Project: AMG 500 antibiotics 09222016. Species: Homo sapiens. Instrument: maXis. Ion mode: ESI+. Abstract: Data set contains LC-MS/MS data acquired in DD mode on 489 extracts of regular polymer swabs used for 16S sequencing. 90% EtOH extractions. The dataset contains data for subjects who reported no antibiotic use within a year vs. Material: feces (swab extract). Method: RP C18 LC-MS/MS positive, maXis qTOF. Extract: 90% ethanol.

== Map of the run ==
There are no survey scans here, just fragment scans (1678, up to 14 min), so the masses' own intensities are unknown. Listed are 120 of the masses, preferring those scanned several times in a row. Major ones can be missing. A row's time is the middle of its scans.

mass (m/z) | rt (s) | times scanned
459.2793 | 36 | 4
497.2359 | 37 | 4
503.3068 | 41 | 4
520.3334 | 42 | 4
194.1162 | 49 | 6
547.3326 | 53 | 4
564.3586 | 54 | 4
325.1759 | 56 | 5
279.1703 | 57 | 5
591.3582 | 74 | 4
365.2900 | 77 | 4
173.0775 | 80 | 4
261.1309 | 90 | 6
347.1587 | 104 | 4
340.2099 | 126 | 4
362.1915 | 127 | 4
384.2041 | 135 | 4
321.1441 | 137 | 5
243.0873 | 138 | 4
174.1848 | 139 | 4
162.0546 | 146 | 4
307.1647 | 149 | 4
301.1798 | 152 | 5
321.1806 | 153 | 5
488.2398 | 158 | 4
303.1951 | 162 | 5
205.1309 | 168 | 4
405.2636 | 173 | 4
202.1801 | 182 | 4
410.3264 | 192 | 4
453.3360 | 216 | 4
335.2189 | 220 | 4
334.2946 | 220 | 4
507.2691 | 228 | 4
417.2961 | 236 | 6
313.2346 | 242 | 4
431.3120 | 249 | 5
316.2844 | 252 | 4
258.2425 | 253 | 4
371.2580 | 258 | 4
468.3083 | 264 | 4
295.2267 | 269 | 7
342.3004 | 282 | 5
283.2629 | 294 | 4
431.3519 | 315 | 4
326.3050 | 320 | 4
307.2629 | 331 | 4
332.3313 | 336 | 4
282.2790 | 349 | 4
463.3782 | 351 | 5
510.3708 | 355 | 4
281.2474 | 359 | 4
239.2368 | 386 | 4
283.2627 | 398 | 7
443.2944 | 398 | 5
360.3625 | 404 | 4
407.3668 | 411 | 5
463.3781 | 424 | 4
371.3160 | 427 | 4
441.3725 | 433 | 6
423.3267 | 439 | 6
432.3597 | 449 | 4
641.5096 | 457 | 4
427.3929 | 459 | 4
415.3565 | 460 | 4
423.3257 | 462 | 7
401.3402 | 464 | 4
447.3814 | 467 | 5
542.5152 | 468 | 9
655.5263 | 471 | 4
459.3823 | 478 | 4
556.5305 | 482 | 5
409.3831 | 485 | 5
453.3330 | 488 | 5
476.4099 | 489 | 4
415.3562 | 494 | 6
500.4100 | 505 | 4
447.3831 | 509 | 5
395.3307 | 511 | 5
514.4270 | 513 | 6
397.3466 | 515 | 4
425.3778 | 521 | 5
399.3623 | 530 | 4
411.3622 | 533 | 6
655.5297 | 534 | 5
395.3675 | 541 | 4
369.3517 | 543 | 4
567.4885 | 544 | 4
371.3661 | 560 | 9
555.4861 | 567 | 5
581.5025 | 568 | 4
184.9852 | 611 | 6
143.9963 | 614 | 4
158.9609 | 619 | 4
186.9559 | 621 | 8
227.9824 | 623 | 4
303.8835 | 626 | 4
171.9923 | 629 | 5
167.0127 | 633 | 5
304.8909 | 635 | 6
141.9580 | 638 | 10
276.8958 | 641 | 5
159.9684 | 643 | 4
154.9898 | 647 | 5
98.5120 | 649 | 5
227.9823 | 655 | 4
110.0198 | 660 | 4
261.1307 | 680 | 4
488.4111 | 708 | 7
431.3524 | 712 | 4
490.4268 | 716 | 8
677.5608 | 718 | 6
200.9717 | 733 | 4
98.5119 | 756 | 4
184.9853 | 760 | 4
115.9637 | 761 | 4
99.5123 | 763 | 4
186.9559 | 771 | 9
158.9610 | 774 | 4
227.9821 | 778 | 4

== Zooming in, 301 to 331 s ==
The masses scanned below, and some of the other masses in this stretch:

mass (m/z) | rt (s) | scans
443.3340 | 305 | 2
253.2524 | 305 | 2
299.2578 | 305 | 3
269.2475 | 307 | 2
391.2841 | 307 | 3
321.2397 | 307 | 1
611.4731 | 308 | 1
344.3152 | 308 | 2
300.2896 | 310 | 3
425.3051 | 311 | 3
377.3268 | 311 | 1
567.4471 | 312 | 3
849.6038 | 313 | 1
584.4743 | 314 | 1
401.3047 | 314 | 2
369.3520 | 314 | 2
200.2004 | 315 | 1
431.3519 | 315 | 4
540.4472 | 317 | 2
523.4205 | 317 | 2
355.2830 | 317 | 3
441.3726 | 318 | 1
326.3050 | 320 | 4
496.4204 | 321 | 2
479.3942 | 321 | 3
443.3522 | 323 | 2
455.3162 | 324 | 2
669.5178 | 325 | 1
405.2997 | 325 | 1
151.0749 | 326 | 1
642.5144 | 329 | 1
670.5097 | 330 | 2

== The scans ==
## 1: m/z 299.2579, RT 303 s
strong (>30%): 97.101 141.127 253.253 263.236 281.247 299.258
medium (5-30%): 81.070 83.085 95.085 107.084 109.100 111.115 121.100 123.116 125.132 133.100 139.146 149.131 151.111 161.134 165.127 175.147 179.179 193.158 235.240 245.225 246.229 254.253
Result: Composition C18H35O3+; not identified further. Class: Fatty Acyls.
Peak assignments:
- 81.070 C6H9+
- 83.085 C6H11+
- 95.085 C7H11+
- 97.101 C7H13+
- 109.100 C8H13+
- 111.115 C8H15+
- 121.100 C9H13+
- 123.116 C9H15+
- 125.132 C9H17+
- 133.100 C10H13+
- 141.127 C9H17O+
- 149.131 C11H17+
- 151.111 C10H15O+
- 179.179 C13H23+
- 235.240 C17H31+
- 245.225 C18H29+
- 253.253 C17H33O+
- 263.236 C18H31O+
- 281.247 C18H33O2+
- 299.258 C18H35O3+ precursor

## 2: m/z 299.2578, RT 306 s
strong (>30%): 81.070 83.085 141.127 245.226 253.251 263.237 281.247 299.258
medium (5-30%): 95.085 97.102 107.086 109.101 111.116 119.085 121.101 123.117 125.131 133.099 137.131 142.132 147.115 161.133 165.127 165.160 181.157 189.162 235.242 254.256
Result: Composition C18H35O3+; not identified further. Class: Fatty Acyls.
Peak assignments:
- 81.070 C6H9+
- 83.085 C6H11+
- 95.085 C7H11+
- 97.102 C7H13+
- 107.086 C8H11+
- 109.101 C8H13+
- 111.116 C8H15+
- 119.085 C9H11+
- 121.101 C9H13+
- 123.117 C9H15+
- 125.131 C9H17+
- 141.127 C9H17O+
- 161.133 C12H17+
- 181.157 C12H21O+
- 235.242 C17H31+
- 245.226 C18H29+
- 253.251 C17H33O+
- 263.237 C18H31O+
- 281.247 C18H33O2+
- 299.258 C18H35O3+ precursor

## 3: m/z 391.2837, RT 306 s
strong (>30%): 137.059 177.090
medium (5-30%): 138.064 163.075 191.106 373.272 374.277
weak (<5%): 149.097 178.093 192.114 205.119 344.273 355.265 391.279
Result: C24H39O4+; most likely C24H38O4 as [M+H]+. No structure assigned.
Chance of each structure for C24H38O4 [M+H]+:
- 0.10 Cc1cc(O)cc2c1OC(C)(CCCC(C)CCCC(C)CCC(=O)O)CC2 (in silico)
- 0.90 none of these
Peak assignments:
- 137.059 C8H9O2+
- 163.075 C10H11O2+
- 177.090 C11H13O2+
- 191.106 C12H15O2+
- 373.272 C24H37O3+
- 391.279 C24H39O4+ precursor

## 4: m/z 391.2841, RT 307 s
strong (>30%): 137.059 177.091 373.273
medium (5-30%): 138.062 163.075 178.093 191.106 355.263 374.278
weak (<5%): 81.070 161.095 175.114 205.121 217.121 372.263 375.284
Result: Composition C24H39O4+; not identified further.
Peak assignments:
- 137.059 C8H9O2+
- 163.075 C10H11O2+
- 177.091 C11H13O2+
- 191.106 C12H15O2+
- 205.121 C13H17O2+
- 373.273 C24H37O3+

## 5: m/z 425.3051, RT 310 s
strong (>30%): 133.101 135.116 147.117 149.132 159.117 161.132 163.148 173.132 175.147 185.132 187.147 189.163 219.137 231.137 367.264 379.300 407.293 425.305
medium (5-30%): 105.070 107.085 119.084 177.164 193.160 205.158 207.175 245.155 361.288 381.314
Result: Composition C28H41O3+; not identified further.
Peak assignments:
- 105.070 C8H9+
- 107.085 C8H11+
- 119.084 C9H11+
- 133.101 C10H13+
- 135.116 C10H15+
- 147.117 C11H15+
- 149.132 C11H17+
- 159.117 C12H15+
- 161.132 C12H17+
- 163.148 C12H19+
- 173.132 C13H17+
- 175.147 C13H19+
- 185.132 C14H17+
- 187.147 C14H19+
- 189.163 C14H21+
- 205.158 C14H21O+
- 219.137 C14H19O2+
- 231.137 C15H19O2+
- 361.288 C27H37+
- 379.300 C27H39O+
- 381.314 C27H41O+
- 407.293 C28H39O2+
- 425.305 C28H41O3+ precursor

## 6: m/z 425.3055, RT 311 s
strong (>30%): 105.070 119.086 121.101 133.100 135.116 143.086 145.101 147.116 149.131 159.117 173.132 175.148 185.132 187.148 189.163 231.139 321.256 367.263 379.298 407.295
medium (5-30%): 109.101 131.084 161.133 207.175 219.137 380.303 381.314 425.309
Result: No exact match. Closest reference: Maslinic acid, CC1(C)CCC2(C(=O)O)CCC3(C)C(=CCC4C5(C)CC(O)C(O)C(C)(C)C5CCC43C)C2C1 ([M+H-H2O]+ 455.3520), shifted by -30.0470 (-C2H6). That gives C28H41O3+. The link is tentative.
Peak assignments:
- 105.070 C8H9+
- 109.101 C8H13+
- 119.086 C9H11+
- 121.101 C9H13+
- 131.084 C10H11+
- 133.100 C10H13+
- 135.116 C10H15+
- 143.086 C11H11+
- 145.101 C11H13+
- 147.116 C11H15+
- 159.117 C12H15+
- 161.133 C12H17+
- 173.132 C13H17+
- 175.148 C13H19+
- 185.132 C14H17+
- 187.148 C14H19+
- 189.163 C14H21+
- 379.298 C27H39O+

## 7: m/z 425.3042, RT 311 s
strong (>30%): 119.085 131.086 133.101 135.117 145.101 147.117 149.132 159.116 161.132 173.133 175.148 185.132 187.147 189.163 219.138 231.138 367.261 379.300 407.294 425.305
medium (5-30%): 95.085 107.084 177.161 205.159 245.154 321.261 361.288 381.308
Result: Composition C28H41O3+; not identified further.
Peak assignments:
- 95.085 C7H11+
- 107.084 C8H11+
- 119.085 C9H11+
- 131.086 C10H11+
- 133.101 C10H13+
- 135.117 C10H15+
- 145.101 C11H13+
- 147.117 C11H15+
- 149.132 C11H17+
- 159.116 C12H15+
- 161.132 C12H17+
- 175.148 C13H19+
- 185.132 C14H17+
- 187.147 C14H19+
- 189.163 C14H21+
- 231.138 C15H19O2+
- 361.288 C27H37+
- 367.261 C25H35O2+
- 379.300 C27H39O+
- 407.294 C28H39O2+
- 425.305 C28H41O3+ precursor

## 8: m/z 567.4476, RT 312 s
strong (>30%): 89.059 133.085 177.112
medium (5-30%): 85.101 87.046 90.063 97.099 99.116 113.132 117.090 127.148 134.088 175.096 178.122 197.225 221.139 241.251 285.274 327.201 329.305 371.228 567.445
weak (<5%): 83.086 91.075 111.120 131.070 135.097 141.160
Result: C30H63O9+; most likely C30H62O9 as [M+H]+. No structure assigned. Class: Organooxygen compounds.
Chance of each structure for C30H62O9 [M+H]+:
- 0.49 CCCCCCCCCCCCCCOCCOCCOCCOCCOCCOCCOCCOCCO
- 0.51 none of these
Peak assignments:
- 85.101 C6H13+
- 89.059 C4H9O2+
- 99.116 C7H15+
- 113.132 C8H17+
- 117.090 C6H13O2+
- 127.148 C9H19+
- 131.070 C6H11O3+
- 133.085 C6H13O3+
- 175.096 C8H15O4+
- 177.112 C8H17O4+
- 197.225 C14H29+
- 241.251 C16H33O+
- 327.201 C14H31O8+
- 329.305 C20H41O3+
- 371.228 C16H35O9+
- 567.445 C30H63O9+ precursor

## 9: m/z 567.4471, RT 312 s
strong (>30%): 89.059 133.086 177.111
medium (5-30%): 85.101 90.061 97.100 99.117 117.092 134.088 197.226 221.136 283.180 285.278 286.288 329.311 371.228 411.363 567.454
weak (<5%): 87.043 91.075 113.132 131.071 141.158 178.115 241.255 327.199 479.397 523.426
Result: C30H63O9+; most likely C30H62O9 as [M+H]+. No structure assigned. Class: Organooxygen compounds.
Chance of each structure for C30H62O9 [M+H]+:
- 0.49 CCCCCCCCCCCCCCOCCOCCOCCOCCOCCOCCOCCOCCO
- 0.51 none of these
Peak assignments:
- 85.101 C6H13+
- 89.059 C4H9O2+
- 91.075 C4H11O2+
- 97.100 C7H13+
- 99.117 C7H15+
- 113.132 C8H17+
- 133.086 C6H13O3+
- 177.111 C8H17O4+
- 197.226 C14H29+
- 285.278 C18H37O2+

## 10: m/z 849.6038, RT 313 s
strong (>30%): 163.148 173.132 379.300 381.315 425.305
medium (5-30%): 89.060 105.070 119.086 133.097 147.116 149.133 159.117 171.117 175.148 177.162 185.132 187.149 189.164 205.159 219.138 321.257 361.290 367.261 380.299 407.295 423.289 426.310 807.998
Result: Ion formula probably C56H81O6+.
Peak assignments:
- 105.070 C8H9+
- 147.116 C11H15+
- 149.133 C11H17+
- 159.117 C12H15+
- 163.148 C12H19+
- 173.132 C13H17+
- 185.132 C14H17+
- 189.164 C14H21+
- 205.159 C14H21O+
- 219.138 C14H19O2+
- 321.257 C24H33+
- 367.261 C25H35O2+
- 379.300 C27H39O+
- 381.315 C27H41O+
- 423.289 C28H39O3+
- 425.305 C28H41O3+

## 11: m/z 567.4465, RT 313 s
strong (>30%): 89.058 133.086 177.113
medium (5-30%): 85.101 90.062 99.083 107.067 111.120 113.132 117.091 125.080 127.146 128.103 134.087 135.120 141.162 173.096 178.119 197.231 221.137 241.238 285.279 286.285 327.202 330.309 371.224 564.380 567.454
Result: Ion formula probably C30H63O9+. Another ion of the same compound would help confirm this.
Peak assignments:
- 85.101 C6H13+
- 89.058 C4H9O2+
- 113.132 C8H17+
- 117.091 C6H13O2+
- 133.086 C6H13O3+
- 173.096 C12H13O+
- 221.137 C10H21O5+
- 285.279 C18H37O2+

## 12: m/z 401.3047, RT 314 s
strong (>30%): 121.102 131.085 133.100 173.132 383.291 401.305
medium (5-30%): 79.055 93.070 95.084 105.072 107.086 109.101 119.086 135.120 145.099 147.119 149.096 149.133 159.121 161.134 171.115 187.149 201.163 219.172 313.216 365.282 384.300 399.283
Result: Composition C26H41O3+; not identified further. Class: Steroids and steroid derivatives.
Chance of each structure for C26H40O3 [M+H]+:
- 0.18 Inecalcitol, CC(CC#CC(C)(C)O)C1CCC2C(=CC=C3CC(O)CC(O)C3)CCCC21C
- 0.07 CC(=O)C12CCCCC1CC1C3CC(C)C4(O)CC(=O)CCC4(C)C3CCC12C
- 0.75 none of these
Peak assignments:
- 79.055 C6H7+
- 93.070 C7H9+
- 95.084 C7H11+
- 107.086 C8H11+
- 109.101 C8H13+
- 119.086 C9H11+
- 121.102 C9H13+
- 131.085 C10H11+
- 133.100 C10H13+
- 149.096 C10H13O+
- 173.132 C13H17+
- 201.163 C15H21+
- 313.216 C21H29O2+
- 365.282 C26H37O+
- 383.291 C26H39O2+
- 384.300 C26H40O2+•
- 401.305 C26H41O3+ precursor

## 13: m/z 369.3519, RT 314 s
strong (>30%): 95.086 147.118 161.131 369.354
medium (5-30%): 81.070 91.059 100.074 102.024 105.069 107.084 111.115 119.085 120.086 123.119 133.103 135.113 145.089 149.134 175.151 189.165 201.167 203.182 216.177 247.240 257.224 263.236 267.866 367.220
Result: Low-mass fragments fit 119.085 C9H11+, 105.069 C8H9+, 81.070 C6H9+.

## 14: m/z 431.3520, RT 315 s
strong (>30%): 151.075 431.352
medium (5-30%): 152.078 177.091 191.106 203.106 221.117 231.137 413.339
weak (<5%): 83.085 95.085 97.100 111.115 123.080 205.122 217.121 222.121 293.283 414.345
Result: Composition C28H47O3+; not identified further. Class: Prenol lipids.
Peak assignments:
- 123.080 C8H11O+
- 151.075 C9H11O2+
- 177.091 C11H13O2+
- 191.106 C12H15O2+
- 203.106 C13H15O2+
- 205.122 C13H17O2+
- 217.121 C14H17O2+
- 221.117 C13H17O3+
- 231.137 C15H19O2+
- 413.339 C28H45O2+
- 431.352 C28H47O3+ precursor

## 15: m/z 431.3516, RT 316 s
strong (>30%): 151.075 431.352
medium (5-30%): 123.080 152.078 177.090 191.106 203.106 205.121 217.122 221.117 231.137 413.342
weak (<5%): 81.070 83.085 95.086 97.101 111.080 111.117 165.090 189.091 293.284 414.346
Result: Composition C28H47O3+; not identified further. Class: Prenol lipids.
Peak assignments:
- 123.080 C8H11O+
- 151.075 C9H11O2+
- 177.090 C11H13O2+
- 191.106 C12H15O2+
- 203.106 C13H15O2+
- 205.121 C13H17O2+
- 217.122 C14H17O2+
- 221.117 C13H17O3+
- 231.137 C15H19O2+
- 431.352 C28H47O3+ precursor

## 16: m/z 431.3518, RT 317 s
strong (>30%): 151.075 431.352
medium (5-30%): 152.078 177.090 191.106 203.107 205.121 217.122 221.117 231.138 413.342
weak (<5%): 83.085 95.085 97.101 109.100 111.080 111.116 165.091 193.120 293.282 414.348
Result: Composition C28H47O3+; not identified further. Class: Prenol lipids.
Peak assignments:
- 151.075 C9H11O2+
- 177.090 C11H13O2+
- 191.106 C12H15O2+
- 203.107 C13H15O2+
- 205.121 C13H17O2+
- 217.122 C14H17O2+
- 221.117 C13H17O3+
- 231.138 C15H19O2+
- 431.352 C28H47O3+ precursor

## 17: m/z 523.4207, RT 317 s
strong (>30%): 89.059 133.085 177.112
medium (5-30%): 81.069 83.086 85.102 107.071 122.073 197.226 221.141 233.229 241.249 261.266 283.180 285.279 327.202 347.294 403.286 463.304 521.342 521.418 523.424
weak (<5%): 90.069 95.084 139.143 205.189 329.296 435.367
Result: C28H59O8+; most likely C28H58O8 as [M+H]+. No structure assigned. Class: Organooxygen compounds.
Chance of each structure for C28H58O8 [M+H]+:
- 0.37 CCCCCCCCCCCCCCOCCOCCOCCOCCOCCOCCOCCO
- 0.63 none of these
Peak assignments:
- 81.069 C6H9+
- 83.086 C6H11+
- 107.071 C4H11O3+
- 197.226 C14H29+
- 327.202 C14H31O8+
- 435.367 C24H51O6+

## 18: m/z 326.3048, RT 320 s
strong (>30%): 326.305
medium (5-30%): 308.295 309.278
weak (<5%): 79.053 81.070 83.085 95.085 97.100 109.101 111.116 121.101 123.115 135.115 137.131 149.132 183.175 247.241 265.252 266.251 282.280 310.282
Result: Lipid NAE 18:1 (C20H39NO2, [M+H]+); chains and positions are not fixed.
Peak assignments:
- 79.053 C6H7+
- 81.070 C6H9+
- 83.085 C6H11+
- 95.085 C7H11+
- 97.100 C7H13+
- 109.101 C8H13+
- 111.116 C8H15+
- 121.101 C9H13+
- 149.132 C11H17+
- 247.241 C18H31+
- 265.252 C18H33O+
- 308.295 C20H38NO+
- 309.278 C20H37O2+
- 326.305 C20H40NO2+ precursor

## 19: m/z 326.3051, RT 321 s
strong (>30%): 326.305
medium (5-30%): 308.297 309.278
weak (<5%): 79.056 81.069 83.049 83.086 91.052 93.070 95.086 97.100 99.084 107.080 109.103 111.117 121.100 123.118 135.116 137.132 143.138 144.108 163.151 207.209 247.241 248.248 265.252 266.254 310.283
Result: Composition C20H40NO2+; not identified further. Class: Organonitrogen compounds.
Peak assignments:
- 81.069 C6H9+
- 83.049 C5H7O+
- 83.086 C6H11+
- 93.070 C7H9+
- 95.086 C7H11+
- 97.100 C7H13+
- 111.117 C8H15+
- 121.100 C9H13+
- 135.116 C10H15+
- 137.132 C10H17+
- 207.209 C15H27+
- 247.241 C18H31+
- 265.252 C18H33O+
- 309.278 C20H37O2+
- 326.305 C20H40NO2+ precursor

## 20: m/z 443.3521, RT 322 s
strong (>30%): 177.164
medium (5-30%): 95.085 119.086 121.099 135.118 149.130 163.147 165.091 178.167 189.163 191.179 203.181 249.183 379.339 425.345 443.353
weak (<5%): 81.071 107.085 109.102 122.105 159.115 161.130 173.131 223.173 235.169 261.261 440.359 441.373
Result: Low-mass fragments fit 163.147 C12H19+, 95.085 C7H11+.

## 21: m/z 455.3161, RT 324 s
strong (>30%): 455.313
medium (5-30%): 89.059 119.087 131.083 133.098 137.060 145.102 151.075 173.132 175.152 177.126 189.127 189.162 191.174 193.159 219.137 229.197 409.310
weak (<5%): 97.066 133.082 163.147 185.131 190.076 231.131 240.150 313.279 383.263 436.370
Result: Ion formula probably C29H43O4+.

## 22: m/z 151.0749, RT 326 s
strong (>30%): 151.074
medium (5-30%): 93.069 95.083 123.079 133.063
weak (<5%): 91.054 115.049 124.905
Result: C9H11O2+; most likely C9H10O2 as [M+H]+. No structure assigned.

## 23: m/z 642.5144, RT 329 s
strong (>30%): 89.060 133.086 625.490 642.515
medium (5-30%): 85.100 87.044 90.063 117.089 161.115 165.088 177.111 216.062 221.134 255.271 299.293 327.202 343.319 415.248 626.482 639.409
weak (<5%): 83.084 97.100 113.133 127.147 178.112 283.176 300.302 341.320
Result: Composition C33H72NO10+; not identified further. Class: Organooxygen compounds.
Peak assignments:
- 83.084 C6H11+
- 85.100 C6H13+
- 87.044 C4H7O2+
- 89.060 C4H9O2+
- 113.133 C8H17+
- 127.147 C9H19+
- 133.086 C6H13O3+
- 177.111 C8H17O4+
- 216.062 C9H12O6+•
- 299.293 C19H39O2+
- 341.320 C25H41+
- 343.319 C21H43O3+
- 626.482 C32H68NO10+
- 642.515 C33H72NO10+ precursor

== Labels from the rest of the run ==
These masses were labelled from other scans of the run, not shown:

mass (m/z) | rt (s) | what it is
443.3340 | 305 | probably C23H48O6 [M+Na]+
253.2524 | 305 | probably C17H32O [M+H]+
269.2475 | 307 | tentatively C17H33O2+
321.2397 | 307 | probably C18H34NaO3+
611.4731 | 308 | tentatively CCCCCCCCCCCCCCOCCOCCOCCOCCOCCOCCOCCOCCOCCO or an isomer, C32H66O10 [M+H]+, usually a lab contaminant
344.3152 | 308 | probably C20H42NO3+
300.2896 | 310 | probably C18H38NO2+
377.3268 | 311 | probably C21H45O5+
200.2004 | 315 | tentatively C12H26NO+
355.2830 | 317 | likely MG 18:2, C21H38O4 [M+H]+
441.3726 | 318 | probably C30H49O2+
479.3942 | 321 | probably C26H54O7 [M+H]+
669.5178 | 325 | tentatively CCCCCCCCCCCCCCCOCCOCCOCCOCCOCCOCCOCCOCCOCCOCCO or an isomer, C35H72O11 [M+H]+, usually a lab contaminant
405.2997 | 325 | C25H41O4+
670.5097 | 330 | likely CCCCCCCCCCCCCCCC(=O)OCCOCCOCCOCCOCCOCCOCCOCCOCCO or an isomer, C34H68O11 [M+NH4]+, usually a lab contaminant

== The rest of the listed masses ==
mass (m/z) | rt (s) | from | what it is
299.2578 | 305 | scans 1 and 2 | C18H35O3+
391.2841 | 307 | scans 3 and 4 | probably C24H38O4 [M+H]+
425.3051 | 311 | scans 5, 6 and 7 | C28H41O3+
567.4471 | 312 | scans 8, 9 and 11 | probably C30H62O9 [M+H]+
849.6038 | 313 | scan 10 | tentatively C56H81O6+
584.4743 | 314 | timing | probably [M+NH4]+ of the molecule that gives 567.4471 (C30H62O9)
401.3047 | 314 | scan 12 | C26H41O3+
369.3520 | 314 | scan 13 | unknown
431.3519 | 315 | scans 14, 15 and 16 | C28H47O3+
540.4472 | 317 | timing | probably [M+NH4]+ of the molecule that gives 523.4205 (C28H58O8)
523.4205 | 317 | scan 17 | probably C28H58O8 [M+H]+
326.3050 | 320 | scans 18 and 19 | NAE 18:1, C20H39NO2 [M+H]+
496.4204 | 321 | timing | probably [M+NH4]+ of the molecule that gives 479.3942 (C26H54O7)
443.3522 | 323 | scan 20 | unknown
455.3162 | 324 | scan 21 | tentatively C29H43O4+
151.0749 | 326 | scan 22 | probably C9H10O2 [M+H]+
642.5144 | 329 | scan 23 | C33H72NO10+

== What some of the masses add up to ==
- At 312 s, 2 masses probably come from one molecule, C30H62O9: 567.4471 [M+H]+ and 584.4743 [M+NH4]+.
- At 317 s, 2 masses probably come from one molecule, C28H58O8: 523.4205 [M+H]+ and 540.4472 [M+NH4]+.
- At 321 s, 2 masses probably come from one molecule, C26H54O7: 479.3942 [M+H]+ and 496.4204 [M+NH4]+.